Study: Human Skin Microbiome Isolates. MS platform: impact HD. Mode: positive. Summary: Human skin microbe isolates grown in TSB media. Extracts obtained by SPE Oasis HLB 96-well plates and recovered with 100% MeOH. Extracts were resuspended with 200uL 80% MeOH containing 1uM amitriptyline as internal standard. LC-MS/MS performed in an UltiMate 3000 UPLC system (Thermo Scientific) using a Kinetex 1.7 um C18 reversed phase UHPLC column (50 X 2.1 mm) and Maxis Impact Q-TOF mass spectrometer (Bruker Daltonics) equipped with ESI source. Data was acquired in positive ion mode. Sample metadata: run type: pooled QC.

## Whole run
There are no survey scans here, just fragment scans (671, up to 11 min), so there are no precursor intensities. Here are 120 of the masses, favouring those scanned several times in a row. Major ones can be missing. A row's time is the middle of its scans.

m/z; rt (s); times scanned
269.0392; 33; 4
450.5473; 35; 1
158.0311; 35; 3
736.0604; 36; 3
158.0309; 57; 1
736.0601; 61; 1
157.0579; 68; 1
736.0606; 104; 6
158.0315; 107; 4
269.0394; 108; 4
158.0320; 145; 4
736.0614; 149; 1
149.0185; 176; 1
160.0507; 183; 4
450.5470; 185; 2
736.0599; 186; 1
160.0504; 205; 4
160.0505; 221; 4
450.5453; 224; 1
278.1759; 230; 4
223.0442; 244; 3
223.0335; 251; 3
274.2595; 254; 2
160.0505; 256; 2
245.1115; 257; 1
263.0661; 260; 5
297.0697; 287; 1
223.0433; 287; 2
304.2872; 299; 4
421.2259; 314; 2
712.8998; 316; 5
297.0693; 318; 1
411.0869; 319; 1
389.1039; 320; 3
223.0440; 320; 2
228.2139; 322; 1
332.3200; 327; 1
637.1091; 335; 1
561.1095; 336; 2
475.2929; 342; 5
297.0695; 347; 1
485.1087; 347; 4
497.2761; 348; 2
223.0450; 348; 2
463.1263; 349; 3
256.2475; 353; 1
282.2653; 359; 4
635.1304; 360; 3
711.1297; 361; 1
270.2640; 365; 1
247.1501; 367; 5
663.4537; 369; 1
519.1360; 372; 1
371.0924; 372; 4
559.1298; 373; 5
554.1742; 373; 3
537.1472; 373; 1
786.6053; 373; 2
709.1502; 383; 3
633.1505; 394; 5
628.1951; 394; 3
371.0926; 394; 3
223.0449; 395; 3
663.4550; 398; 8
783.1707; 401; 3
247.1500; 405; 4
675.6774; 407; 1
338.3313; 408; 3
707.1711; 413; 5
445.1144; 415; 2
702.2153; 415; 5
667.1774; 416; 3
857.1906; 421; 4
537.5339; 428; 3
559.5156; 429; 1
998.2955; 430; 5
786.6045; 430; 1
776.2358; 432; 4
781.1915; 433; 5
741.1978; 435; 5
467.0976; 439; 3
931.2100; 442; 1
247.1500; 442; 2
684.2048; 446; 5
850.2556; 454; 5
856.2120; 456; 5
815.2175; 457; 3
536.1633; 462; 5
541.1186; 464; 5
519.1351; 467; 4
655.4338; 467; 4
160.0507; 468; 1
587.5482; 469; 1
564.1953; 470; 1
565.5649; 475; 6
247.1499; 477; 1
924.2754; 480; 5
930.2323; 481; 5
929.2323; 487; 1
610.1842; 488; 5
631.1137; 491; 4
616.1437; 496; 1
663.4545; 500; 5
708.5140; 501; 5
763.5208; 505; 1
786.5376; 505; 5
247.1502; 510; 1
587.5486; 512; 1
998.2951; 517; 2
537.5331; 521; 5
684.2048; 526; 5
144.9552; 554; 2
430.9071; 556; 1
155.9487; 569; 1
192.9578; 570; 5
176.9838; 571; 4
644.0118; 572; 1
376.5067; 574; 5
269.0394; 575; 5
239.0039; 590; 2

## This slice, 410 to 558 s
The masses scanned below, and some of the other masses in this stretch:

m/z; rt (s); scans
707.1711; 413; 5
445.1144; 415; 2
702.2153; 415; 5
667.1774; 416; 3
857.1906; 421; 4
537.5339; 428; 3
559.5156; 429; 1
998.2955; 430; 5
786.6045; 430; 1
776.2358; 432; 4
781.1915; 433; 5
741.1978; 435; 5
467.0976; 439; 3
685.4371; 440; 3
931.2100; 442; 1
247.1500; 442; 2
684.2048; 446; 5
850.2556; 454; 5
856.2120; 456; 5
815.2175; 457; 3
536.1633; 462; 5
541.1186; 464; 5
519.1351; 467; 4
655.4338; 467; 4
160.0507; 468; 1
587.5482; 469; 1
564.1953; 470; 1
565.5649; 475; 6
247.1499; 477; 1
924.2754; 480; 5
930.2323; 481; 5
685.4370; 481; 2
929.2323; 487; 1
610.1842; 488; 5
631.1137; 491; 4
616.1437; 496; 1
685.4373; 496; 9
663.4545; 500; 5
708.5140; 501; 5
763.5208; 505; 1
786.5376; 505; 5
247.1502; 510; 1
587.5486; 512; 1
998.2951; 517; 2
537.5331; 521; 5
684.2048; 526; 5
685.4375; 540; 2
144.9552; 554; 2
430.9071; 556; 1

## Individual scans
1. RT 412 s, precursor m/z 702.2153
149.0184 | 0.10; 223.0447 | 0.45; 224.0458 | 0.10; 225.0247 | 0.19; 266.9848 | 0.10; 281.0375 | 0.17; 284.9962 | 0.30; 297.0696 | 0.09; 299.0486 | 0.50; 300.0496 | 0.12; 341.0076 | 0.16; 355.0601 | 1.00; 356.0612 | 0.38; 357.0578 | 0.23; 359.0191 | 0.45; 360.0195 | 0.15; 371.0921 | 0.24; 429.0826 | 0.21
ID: Candidate ion formulas, none certain: C32H36N3O15+ 0.30.

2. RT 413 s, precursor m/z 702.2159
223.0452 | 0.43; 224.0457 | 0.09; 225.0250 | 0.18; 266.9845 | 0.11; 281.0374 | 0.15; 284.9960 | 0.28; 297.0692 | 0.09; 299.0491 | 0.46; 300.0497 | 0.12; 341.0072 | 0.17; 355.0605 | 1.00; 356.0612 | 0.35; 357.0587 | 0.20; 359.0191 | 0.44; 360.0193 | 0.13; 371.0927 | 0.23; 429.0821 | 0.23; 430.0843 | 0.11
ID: Candidate ion formulas, none certain: C33H40N3O10S2+ 0.14.

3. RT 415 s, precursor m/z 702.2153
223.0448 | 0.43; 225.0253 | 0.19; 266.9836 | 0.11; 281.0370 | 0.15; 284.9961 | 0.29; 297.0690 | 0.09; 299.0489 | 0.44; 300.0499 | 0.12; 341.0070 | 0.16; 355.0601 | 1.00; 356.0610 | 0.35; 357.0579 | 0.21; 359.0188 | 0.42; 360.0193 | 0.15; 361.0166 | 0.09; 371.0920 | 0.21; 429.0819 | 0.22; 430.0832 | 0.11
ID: Candidate ion formulas, none certain: C32H36N3O15+ 0.16.

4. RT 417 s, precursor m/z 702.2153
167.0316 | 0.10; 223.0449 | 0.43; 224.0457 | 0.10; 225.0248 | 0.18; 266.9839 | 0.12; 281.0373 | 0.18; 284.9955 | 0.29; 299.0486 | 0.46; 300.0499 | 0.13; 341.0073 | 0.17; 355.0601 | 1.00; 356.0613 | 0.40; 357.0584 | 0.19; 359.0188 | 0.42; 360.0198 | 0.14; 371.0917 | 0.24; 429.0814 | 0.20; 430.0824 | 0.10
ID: Candidate ion formulas, none certain: C30H35F3N3O13+ 0.75; C32H36N3O15+ 0.23. The first would be C30H34F3N3O13 as [M+H]+. If C30H35F3N3O13+: assigned product ions: 225.0248 C6H9O9+, 223.0449 C7H11O8+, 167.0316 C6H6F3O2+.

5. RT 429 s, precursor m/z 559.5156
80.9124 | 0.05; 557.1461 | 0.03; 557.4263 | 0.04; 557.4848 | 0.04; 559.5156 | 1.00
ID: Reads as inorganic or metal-containing ion. A better scan would help confirm this.

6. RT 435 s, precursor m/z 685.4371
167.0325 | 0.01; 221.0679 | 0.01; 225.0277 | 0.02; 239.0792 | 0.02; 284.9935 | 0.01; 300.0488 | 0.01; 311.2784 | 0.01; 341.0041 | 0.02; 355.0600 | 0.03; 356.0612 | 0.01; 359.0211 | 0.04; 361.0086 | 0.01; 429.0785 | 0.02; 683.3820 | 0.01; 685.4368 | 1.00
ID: The ion is C42H63NaO4P+. This ion alone may not settle the call.

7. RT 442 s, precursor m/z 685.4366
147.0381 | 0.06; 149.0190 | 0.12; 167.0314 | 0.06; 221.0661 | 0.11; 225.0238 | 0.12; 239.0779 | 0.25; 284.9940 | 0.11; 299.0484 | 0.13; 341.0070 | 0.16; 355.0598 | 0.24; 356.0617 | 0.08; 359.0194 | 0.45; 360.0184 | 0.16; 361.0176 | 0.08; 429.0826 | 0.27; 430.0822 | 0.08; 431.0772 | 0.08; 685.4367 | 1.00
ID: Tentative composition C37H67O7P2+. A better scan would help confirm this.

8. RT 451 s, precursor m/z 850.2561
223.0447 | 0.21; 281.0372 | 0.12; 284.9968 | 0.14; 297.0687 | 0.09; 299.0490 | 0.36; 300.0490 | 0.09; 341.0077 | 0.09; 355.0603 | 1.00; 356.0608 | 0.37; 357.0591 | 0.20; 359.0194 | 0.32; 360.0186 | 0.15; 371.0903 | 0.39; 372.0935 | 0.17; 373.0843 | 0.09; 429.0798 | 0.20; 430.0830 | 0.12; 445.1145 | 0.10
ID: Tentative composition C42H44NO18+. This ion alone may not settle the call.
Peak formulas, by exact mass:
m/z 223.0447 C7H11O8+
m/z 281.0372 C8H11NO10+•
m/z 284.9968 C6H7NO12+•
m/z 360.0186 C12H10NO12+
m/z 371.0903 C23H15O5+
m/z 430.0830 C13H20NO15+
m/z 445.1145 C25H19NO7+•

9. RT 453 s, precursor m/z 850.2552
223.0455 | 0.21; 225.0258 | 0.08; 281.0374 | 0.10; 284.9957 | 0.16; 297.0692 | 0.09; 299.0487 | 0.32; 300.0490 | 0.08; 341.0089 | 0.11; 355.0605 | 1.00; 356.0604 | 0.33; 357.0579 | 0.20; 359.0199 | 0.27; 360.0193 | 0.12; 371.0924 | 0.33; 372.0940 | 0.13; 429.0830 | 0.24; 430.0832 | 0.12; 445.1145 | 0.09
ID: Tentative composition C42H44NO18+. This ion alone may not settle the call.
Peak formulas, by exact mass:
m/z 223.0455 C7H11O8+
m/z 284.9957 C6H7NO12+•
m/z 356.0604 C14H14NO10+
m/z 360.0193 C12H10NO12+
m/z 371.0924 C23H15O5+
m/z 429.0830 C21H17O10+
m/z 430.0832 C13H20NO15+

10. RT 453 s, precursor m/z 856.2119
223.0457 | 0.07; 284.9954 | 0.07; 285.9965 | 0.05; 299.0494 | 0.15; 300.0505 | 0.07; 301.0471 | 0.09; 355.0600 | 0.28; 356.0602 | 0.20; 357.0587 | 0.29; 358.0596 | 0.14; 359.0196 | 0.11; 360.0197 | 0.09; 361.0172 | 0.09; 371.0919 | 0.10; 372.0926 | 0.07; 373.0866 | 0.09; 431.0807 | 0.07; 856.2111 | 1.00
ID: Tentative composition C42H40NaO18+. The selected precursor is its M+1 isotope peak.

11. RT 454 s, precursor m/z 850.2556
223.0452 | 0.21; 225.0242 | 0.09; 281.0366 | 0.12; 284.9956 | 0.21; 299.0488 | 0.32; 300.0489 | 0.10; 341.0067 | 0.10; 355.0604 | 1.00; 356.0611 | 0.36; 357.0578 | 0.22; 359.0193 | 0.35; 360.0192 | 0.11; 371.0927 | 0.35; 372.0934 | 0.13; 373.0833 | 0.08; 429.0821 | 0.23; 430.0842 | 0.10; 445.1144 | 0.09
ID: Tentative composition C42H44NO18+. This ion alone may not settle the call.
Peak formulas, by exact mass:
m/z 223.0452 C7H11O8+
m/z 225.0242 C6H9O9+
m/z 284.9956 C6H7NO12+•
m/z 360.0192 C12H10NO12+
m/z 371.0927 C23H15O5+
m/z 429.0821 C21H17O10+
m/z 445.1144 C22H21O10+

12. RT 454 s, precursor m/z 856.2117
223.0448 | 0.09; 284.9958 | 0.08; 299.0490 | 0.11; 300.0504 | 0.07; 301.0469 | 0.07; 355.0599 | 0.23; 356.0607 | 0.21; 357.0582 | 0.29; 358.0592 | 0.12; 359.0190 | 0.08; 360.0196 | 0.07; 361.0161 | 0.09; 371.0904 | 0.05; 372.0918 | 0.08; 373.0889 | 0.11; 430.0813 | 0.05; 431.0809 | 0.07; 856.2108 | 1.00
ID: Tentative composition C42H40NaO18+. The selected precursor is its M+1 isotope peak.

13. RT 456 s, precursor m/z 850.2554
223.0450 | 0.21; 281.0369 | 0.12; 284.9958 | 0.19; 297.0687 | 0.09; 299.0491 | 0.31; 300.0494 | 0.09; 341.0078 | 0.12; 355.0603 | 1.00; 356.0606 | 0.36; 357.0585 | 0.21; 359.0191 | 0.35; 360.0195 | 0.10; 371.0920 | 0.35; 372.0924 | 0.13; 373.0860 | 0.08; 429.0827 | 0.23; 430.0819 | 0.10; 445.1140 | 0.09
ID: Tentative composition C42H44NO18+. This ion alone may not settle the call.
Peak formulas, by exact mass:
m/z 223.0450 C7H11O8+
m/z 281.0369 C8H11NO10+•
m/z 284.9958 C6H7NO12+•
m/z 300.0494 C15H10NO6+
m/z 356.0606 C14H14NO10+
m/z 371.0920 C23H15O5+
m/z 429.0827 C21H17O10+
m/z 430.0819 C13H20NO15+
m/z 445.1140 C22H21O10+

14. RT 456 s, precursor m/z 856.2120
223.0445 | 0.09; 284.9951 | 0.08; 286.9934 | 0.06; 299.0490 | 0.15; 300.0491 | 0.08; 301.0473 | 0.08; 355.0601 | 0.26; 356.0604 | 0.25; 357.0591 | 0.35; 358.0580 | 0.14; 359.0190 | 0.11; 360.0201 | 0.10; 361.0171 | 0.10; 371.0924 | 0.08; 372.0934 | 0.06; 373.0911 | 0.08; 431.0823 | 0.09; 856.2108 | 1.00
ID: Tentative composition C42H40NaO18+. The selected precursor is its M+1 isotope peak.

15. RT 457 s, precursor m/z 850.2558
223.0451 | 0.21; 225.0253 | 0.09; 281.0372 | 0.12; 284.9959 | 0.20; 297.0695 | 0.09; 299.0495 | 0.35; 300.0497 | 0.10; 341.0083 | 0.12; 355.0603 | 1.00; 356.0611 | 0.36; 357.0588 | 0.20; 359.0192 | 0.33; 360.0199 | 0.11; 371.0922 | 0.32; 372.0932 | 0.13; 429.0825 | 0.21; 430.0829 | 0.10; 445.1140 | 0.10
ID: Tentative composition C42H44NO18+. This ion alone may not settle the call.
Peak formulas, by exact mass:
m/z 223.0451 C7H11O8+
m/z 281.0372 C8H11NO10+•
m/z 284.9959 C6H7NO12+•
m/z 300.0497 C15H10NO6+
m/z 371.0922 C23H15O5+
m/z 429.0825 C21H17O10+
m/z 445.1140 C22H21O10+

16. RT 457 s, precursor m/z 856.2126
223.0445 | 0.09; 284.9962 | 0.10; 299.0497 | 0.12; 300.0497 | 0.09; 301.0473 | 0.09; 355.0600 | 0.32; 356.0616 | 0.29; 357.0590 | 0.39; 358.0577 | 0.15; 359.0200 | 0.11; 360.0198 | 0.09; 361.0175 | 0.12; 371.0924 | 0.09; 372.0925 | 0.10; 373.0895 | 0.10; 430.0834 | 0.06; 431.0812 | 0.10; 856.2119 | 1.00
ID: Tentative composition C42H40NaO18+. The selected precursor is its M+1 isotope peak.

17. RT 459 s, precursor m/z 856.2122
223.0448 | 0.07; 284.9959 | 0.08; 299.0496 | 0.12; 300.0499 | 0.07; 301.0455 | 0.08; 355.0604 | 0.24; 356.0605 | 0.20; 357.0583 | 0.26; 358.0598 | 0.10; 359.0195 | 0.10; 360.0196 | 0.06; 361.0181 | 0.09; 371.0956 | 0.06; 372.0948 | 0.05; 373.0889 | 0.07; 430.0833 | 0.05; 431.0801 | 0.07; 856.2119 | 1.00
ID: Tentative composition C42H40NaO18+. The selected precursor is its M+1 isotope peak.

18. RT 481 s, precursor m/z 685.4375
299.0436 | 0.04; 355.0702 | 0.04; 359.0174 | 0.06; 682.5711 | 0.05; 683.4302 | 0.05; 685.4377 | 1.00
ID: The ion is C42H63NaO4P+. This ion alone may not settle the call.

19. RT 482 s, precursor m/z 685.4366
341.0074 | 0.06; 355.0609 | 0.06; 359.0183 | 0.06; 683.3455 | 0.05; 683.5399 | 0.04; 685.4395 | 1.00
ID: The ion is C42H63NaO4P+. This ion alone may not settle the call.

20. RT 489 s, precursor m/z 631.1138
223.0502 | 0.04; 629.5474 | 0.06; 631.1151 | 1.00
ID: Reads as inorganic or metal-containing ion. A better scan would help confirm this.

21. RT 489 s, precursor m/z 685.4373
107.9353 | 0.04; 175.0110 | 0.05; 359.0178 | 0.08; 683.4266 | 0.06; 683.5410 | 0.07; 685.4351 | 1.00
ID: The ion is C42H63NaO4P+. This ion alone may not settle the call.

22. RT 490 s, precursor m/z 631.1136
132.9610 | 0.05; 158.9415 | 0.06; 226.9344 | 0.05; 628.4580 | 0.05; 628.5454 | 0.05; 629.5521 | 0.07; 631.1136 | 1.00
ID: Reads as inorganic or metal-containing ion.

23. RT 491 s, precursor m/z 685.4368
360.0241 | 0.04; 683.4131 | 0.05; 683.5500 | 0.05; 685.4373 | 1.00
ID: The ion is C42H63NaO4P+. This ion alone may not settle the call.

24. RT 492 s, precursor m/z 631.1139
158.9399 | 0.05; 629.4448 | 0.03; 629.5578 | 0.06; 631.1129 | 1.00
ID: Reads as inorganic or metal-containing ion.

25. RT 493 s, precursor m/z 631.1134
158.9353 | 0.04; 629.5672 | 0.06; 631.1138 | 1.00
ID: Reads as inorganic or metal-containing ion. A better scan would help confirm this.

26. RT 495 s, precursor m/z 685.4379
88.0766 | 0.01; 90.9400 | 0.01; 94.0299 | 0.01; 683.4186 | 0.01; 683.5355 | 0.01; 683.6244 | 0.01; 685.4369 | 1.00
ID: The ion is C42H63NaO4P+. This ion alone may not settle the call.

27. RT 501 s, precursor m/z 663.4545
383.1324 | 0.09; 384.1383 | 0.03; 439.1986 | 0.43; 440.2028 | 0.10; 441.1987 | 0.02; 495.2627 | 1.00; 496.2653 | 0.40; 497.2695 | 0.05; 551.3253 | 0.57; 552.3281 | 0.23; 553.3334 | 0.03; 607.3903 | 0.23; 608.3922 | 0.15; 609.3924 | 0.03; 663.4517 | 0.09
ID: The ion is C42H64O4P+. A better scan would help confirm this.

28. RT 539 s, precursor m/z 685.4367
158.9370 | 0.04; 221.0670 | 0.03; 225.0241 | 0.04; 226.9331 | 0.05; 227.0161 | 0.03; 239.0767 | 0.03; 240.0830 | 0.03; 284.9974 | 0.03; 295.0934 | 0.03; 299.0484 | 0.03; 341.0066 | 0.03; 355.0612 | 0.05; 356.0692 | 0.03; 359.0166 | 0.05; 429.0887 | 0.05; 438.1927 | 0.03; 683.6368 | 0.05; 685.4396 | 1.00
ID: Tentative composition C42H63NaO4P+. This ion alone may not settle the call.

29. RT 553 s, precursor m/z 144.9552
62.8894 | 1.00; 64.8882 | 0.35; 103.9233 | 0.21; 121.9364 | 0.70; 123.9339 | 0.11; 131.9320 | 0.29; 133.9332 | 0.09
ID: Reads as inorganic or metal-containing ion.

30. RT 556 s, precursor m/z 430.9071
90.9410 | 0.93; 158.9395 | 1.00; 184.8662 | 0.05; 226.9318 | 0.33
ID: Reads as inorganic or metal-containing ion.

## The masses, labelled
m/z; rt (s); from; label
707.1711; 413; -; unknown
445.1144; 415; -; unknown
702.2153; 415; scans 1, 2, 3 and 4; unknown
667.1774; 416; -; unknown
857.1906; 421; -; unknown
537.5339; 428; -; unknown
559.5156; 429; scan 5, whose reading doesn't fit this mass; unknown
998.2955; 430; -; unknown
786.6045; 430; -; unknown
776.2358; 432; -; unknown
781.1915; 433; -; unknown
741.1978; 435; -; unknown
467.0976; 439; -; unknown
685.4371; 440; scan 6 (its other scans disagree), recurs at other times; probably C42H63NaO4P+ (perhaps background, or a peak's tail)
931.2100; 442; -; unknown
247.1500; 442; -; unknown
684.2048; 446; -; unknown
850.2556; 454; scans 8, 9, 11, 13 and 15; tentatively C42H44NO18+
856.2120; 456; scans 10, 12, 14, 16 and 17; perhaps an isotope peak of C42H40NaO18+
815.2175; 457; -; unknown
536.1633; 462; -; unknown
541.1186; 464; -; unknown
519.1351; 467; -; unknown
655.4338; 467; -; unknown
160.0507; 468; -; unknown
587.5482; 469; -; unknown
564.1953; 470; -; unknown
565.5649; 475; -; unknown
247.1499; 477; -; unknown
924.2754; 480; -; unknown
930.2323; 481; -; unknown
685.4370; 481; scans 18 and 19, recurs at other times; probably C42H63NaO4P+ (perhaps background, or a peak's tail)
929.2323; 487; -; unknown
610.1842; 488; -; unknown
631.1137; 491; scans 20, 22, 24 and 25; probably an inorganic or metal-containing ion
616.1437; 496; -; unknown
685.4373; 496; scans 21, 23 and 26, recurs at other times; probably C42H63NaO4P+ (perhaps background, or a peak's tail)
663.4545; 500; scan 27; probably C42H64O4P+
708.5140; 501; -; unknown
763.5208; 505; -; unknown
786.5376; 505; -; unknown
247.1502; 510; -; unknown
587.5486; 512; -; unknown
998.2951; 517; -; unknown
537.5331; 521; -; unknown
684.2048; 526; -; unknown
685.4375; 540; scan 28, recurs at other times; tentatively C42H63NaO4P+ (perhaps background, or a peak's tail)
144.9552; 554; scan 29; probably an inorganic or metal-containing ion
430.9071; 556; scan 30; probably an inorganic or metal-containing ion